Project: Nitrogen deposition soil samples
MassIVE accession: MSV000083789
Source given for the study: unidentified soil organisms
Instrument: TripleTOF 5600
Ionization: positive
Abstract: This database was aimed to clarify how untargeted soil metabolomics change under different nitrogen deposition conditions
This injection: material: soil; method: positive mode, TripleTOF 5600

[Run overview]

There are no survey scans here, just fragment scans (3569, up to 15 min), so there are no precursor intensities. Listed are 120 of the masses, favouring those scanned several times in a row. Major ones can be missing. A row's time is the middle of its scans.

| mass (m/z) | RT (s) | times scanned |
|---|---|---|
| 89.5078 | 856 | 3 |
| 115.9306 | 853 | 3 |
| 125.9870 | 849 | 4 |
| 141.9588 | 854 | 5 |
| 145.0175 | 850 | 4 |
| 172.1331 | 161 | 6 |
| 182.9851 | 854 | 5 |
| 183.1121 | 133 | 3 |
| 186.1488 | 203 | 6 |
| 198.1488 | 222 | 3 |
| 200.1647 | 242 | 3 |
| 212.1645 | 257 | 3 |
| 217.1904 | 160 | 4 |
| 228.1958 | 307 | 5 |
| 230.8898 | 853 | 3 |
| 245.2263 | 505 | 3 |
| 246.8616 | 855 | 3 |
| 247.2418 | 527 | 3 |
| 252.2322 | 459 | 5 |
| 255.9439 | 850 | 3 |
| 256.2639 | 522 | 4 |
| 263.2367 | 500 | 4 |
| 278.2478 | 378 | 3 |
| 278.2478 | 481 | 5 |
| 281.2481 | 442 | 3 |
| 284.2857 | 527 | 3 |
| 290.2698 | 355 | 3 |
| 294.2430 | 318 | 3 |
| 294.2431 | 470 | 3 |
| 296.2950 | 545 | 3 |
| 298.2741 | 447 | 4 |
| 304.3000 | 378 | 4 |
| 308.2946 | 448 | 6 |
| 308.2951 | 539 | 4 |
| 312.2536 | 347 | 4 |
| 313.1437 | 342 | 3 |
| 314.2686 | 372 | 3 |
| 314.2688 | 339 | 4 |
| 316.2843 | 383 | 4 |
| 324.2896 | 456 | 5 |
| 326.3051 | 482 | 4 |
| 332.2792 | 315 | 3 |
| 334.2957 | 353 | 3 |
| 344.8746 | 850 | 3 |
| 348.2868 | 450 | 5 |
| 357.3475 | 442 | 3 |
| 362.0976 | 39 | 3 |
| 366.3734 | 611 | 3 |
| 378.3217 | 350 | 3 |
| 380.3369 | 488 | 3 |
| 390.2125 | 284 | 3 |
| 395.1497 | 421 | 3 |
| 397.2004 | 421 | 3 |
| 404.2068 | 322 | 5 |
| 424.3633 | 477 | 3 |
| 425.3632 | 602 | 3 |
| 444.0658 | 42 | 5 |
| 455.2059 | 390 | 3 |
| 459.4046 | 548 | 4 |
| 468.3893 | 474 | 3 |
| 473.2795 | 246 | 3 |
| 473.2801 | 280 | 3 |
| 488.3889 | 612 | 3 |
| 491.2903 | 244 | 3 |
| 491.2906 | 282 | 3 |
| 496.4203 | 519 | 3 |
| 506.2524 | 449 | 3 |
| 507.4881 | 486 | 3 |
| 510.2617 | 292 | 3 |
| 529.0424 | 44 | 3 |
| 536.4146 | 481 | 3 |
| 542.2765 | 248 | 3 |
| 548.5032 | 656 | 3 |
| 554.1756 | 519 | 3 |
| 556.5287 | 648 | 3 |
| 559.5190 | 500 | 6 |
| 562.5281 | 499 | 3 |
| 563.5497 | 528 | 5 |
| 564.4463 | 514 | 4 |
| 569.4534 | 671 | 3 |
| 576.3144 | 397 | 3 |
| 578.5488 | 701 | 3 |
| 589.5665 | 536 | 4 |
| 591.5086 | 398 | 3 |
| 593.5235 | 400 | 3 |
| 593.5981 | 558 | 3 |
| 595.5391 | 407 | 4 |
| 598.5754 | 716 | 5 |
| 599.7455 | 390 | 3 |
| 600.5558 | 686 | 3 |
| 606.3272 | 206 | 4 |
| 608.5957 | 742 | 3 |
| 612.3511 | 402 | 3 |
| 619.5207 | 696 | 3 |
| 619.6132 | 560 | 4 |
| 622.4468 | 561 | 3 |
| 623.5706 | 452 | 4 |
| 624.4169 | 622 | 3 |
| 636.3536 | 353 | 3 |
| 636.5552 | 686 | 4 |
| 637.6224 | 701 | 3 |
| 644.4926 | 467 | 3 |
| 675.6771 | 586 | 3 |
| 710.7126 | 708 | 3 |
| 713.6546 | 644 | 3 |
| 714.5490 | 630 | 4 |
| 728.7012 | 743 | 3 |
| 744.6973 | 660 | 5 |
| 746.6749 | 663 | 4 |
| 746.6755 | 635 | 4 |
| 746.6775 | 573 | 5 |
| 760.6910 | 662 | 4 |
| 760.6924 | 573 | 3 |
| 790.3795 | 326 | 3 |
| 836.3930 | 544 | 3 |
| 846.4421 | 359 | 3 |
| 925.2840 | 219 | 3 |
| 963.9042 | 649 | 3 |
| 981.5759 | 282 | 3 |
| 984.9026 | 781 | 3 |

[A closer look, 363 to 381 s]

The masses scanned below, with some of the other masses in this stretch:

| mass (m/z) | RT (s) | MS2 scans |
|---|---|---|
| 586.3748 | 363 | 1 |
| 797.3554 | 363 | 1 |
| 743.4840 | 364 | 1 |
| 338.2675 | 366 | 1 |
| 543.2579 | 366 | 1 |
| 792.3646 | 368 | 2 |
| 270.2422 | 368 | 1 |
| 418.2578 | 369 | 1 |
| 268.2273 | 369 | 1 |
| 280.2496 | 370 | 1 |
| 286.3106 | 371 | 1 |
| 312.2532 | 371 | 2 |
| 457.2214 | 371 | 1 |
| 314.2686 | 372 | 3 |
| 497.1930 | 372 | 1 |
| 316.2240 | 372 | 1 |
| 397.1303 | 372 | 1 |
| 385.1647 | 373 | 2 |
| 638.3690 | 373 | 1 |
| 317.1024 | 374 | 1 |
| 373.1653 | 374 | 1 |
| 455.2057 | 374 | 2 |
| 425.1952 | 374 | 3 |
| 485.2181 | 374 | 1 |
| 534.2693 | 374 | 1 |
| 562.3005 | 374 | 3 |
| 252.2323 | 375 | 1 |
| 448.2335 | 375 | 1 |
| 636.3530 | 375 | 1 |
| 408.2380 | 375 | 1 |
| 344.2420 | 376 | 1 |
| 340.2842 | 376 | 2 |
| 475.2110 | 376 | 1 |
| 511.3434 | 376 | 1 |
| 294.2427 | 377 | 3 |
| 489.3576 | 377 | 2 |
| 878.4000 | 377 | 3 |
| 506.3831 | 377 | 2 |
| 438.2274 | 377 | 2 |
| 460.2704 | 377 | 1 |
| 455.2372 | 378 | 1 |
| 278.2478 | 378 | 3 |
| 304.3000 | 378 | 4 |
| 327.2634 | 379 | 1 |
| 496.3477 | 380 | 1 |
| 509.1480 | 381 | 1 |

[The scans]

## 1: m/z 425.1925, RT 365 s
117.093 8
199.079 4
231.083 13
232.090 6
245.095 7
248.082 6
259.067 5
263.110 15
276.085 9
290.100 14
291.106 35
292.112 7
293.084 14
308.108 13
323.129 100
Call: Ion formula C25H29O6+; adduct and structure open. A better scan would help confirm this.

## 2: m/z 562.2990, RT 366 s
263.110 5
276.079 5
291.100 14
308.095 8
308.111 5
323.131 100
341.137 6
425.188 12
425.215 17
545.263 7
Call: Tentative composition C30H44NO9+.
Chance of each structure for C30H40O9 [M+NH4]+:
- COc1cc(C2Oc3c(OC)cc(C(O)CCOC(=O)CC(C)C)cc3C2COC(=O)CC(C)C)ccc1O (in silico) (0.13)
- none of these (0.87)
Peaks:
- 263.110 C11H19O7+
- 291.100 C19H15O3+
- 308.095 C11H18NO9+
- 308.111 C15H18NO6+
- 323.131 C13H23O9+
- 341.137 C20H21O5+
- 425.215 C22H33O8+

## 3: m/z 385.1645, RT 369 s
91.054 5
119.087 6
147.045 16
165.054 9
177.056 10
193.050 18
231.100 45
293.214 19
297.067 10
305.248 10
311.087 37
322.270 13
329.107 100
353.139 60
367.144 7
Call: Tentative composition C22H25O6+. Another ion of the same compound would help confirm this. Much of the strong signal is not assigned to this ion.

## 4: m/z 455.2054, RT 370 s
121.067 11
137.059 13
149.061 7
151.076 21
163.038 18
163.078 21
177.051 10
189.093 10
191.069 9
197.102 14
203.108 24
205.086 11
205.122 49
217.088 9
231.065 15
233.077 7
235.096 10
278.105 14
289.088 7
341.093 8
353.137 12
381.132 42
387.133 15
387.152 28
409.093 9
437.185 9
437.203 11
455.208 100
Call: Tentative composition C26H31O7+.
Peaks:
- 137.059 C8H9O2+
- 149.061 C9H9O2+
- 151.076 C9H11O2+
- 163.038 C9H7O3+
- 191.069 C11H11O3+
- 197.102 C7H17O6+
- 203.108 C13H15O2+
- 205.086 C12H13O3+
- 205.122 C13H17O2+
- 231.065 C13H11O4+
- 235.096 C13H15O4+
- 353.137 C21H21O5+
- 381.132 C22H21O6+
- 455.208 C26H31O7+ precursor

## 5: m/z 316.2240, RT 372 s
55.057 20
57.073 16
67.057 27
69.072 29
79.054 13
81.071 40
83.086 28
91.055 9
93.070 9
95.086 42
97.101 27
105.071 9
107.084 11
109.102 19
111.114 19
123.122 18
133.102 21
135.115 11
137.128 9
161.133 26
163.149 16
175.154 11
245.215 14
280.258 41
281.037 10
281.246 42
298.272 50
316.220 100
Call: Fragments with one fitting formula: 163.149 C12H19+, 161.133 C12H17+, 133.102 C10H13+, 109.102 C8H13+, 97.101 C7H13+, 95.086 C7H11+, 83.086 C6H11+, 81.071 C6H9+.

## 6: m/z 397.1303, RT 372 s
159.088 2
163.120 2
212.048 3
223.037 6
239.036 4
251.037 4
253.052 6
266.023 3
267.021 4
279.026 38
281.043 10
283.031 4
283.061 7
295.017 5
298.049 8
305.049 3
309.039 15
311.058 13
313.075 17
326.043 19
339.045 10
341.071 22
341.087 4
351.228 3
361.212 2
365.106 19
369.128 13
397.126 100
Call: Tentative composition C22H21O7+.
Peaks:
- 253.052 C15H9O4+
- 281.043 C16H9O5+
- 283.061 C16H11O5+
- 309.039 C17H9O6+
- 311.058 C17H11O6+
- 397.126 C22H21O7+ precursor

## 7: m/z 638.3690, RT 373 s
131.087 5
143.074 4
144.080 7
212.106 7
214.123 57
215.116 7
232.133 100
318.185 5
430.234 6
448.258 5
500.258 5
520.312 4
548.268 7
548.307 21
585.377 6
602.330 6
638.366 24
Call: Candidate ion formulas, none certain: C30H57NO11P+ 0.25.

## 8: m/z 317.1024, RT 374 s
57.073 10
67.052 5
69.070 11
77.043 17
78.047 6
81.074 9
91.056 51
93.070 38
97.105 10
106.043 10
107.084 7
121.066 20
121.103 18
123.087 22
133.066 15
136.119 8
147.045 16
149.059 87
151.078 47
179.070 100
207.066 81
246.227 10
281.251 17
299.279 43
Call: Tentative composition C17H17O6+.
Peaks:
- 69.070 C5H9+
- 91.056 C7H7+
- 93.070 C7H9+
- 107.084 C8H11+
- 121.066 C8H9O+
- 121.103 C9H13+
- 147.045 C9H7O2+
- 149.059 C9H9O2+
- 179.070 C10H11O3+
- 207.066 C11H11O4+

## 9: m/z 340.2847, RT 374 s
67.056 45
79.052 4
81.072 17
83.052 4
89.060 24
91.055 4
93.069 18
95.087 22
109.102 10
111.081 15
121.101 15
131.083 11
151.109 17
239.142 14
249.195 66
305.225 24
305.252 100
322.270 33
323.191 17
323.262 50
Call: Ion formula C20H38NO3+; adduct and structure open. A better scan would help confirm this.

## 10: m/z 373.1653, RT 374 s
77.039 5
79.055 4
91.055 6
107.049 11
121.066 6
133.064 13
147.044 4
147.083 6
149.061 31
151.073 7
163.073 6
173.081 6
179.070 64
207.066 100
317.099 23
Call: Likely formula C21H24O6 ([M+H]+, ion C21H25O6+).
Chance of each structure for C21H24O6 [M+H]+:
- Licoriphenone, COc1cc(O)c(CC(=O)c2ccc(O)cc2O)c(OC)c1CC=C(C)C (0.16)
- none of these (0.84)
Peaks:
- 77.039 C6H5+
- 79.055 C6H7+
- 91.055 C7H7+
- 107.049 C7H7O+
- 121.066 C8H9O+
- 133.064 C9H9O+
- 147.044 C9H7O2+
- 149.061 C9H9O2+
- 173.081 C8H13O4+
- 179.070 C10H11O3+
- 207.066 C11H11O4+
- 317.099 C17H17O6+

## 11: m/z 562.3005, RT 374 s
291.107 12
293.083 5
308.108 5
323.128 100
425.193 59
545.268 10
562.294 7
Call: Tentative composition C30H44NO9+. Much of the strong signal is not assigned to this ion.

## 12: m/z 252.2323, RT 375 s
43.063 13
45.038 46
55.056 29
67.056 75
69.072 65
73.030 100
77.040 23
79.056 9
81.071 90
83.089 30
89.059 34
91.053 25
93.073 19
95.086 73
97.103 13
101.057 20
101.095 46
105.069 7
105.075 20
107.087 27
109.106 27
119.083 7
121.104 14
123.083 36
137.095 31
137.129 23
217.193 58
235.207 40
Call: Ion formula C16H30NO+; adduct and structure open. Another ion of the same compound would help confirm this. Much of the strong signal is not assigned to this ion.

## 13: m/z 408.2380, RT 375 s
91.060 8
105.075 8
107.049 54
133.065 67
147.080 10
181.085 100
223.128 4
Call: Tentative composition C22H34NO6+.
Peaks:
- 107.049 C7H7O+
- 133.065 C9H9O+
- 147.080 C10H11O+
- 181.085 C10H13O3+

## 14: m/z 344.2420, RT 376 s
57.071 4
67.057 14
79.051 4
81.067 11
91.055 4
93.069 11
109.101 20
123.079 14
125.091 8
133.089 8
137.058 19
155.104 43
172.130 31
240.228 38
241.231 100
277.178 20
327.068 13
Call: Tentative composition C18H34NO5+. A better scan would help confirm this. Much of the strong signal is not assigned to this ion.

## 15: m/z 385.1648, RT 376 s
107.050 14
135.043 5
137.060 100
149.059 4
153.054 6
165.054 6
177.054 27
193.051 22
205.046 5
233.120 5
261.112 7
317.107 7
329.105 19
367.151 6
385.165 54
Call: Tentatively COc1ccc(C2COc3cc(OC)c(CC=C(C)C)c(O)c3C2=O)c(O)c1 or a related isomer (C22H24O6, [M+H]+). Likely class: Isoflavonoids.
Peaks:
- 107.050 C7H7O+
- 135.043 C8H7O2+
- 137.060 C8H9O2+
- 149.059 C9H9O2+
- 153.054 C8H9O3+
- 165.054 C9H9O3+
- 177.054 C10H9O3+
- 193.051 C10H9O4+
- 261.112 C15H17O4+
- 367.151 C22H23O5+
- 385.165 C22H25O6+ precursor

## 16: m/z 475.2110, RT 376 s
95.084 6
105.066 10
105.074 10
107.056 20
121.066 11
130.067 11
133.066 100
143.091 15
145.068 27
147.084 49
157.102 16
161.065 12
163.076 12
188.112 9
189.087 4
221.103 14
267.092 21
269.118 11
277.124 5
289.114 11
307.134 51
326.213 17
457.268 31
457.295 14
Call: Ion formula C29H31O6+; adduct and structure open. Another ion of the same compound would help confirm this.

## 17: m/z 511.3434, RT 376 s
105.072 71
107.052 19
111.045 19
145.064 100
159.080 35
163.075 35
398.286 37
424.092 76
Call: Tentative composition C30H48NaO5+. A better scan would help confirm this.

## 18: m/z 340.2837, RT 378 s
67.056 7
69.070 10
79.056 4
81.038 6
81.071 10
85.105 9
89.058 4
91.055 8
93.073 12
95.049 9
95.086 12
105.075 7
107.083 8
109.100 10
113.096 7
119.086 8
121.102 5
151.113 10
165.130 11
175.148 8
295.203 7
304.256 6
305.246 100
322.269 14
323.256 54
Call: Likely formula C20H34O3 ([M+NH4]+, ion C20H38NO3+).
Chance of each structure for C20H34O3 [M+NH4]+:
- CCCCCCc1ccc(CCCCCCCCCC(=O)O)o1 (in silico) (0.05)
- 9-(5-hexyl-3-methylfuran-2-yl)nonanoic acid, CCCCCCc1cc(C)c(CCCCCCCCC(=O)O)o1 (0.03)
- 9-(5-heptylfuran-2-yl)nonanoic acid, CCCCCCCc1ccc(CCCCCCCCC(=O)O)o1 (0.03)
- none of these (0.89)
Peaks:
- 67.056 C5H7+
- 69.070 C5H9+
- 79.056 C6H7+
- 81.071 C6H9+
- 91.055 C7H7+
- 95.049 C6H7O+
- 95.086 C7H11+
- 109.100 C8H13+
- 113.096 C7H13O+
- 119.086 C9H11+
- 121.102 C9H13+
- 151.113 C10H15O+
- 175.148 C13H19+
- 305.246 C20H33O2+
- 323.256 C20H35O3+

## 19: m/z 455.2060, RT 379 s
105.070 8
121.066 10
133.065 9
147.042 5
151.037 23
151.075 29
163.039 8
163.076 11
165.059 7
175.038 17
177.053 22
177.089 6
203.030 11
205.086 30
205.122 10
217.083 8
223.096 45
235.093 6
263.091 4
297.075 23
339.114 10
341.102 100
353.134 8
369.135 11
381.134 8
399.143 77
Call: Mass differences fit C4H8 to 399.143. Fragments with one fitting formula: 105.070 C8H9+. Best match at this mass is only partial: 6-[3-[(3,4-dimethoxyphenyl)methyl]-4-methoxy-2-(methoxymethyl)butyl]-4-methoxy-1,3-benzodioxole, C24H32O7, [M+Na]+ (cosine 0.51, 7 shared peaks).

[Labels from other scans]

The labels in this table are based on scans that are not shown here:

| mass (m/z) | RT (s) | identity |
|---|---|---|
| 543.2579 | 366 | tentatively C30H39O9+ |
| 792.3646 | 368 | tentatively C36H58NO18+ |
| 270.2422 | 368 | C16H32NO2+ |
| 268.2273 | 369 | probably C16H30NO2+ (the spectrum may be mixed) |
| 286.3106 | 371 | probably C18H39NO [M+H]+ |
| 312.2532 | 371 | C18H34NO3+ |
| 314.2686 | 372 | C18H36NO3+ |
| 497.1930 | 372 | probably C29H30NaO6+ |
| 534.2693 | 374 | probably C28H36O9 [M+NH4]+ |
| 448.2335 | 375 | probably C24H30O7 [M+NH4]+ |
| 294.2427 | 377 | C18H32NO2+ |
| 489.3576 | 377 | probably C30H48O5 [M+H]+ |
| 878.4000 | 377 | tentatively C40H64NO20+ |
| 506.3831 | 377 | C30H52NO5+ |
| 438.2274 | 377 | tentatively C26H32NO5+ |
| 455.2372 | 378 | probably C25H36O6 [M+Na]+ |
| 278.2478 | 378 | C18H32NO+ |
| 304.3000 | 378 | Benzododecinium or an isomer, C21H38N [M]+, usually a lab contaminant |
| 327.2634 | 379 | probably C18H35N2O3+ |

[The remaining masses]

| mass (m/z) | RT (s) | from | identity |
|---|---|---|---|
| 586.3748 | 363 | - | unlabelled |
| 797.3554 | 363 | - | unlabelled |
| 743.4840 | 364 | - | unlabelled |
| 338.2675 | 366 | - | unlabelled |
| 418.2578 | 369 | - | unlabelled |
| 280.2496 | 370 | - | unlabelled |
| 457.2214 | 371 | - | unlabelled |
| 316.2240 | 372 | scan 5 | unlabelled |
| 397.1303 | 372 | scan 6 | tentatively C22H21O7+ |
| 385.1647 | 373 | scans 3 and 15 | tentatively COc1ccc(C2COc3cc(OC)c(CC=C(C)C)c(O)c3C2=O)c(O)c1 or an isomer, C22H24O6 [M+H]+ |
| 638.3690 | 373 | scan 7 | unlabelled |
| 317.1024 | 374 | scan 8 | tentatively C17H17O6+ |
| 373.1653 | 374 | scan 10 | probably C21H24O6 [M+H]+ |
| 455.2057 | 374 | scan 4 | tentatively C26H31O7+ |
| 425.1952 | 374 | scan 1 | probably C25H29O6+ |
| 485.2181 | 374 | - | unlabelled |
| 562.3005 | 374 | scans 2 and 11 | tentatively C30H44NO9+ |
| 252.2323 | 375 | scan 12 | probably C16H30NO+ (the spectrum may be mixed) |
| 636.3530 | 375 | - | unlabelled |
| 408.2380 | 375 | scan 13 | tentatively C22H34NO6+ |
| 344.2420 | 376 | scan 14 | tentatively C18H34NO5+ (the spectrum may be mixed) |
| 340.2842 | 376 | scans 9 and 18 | probably C20H34O3 [M+NH4]+ |
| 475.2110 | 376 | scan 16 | probably C29H31O6+ |
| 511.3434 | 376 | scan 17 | tentatively C30H48NaO5+ |
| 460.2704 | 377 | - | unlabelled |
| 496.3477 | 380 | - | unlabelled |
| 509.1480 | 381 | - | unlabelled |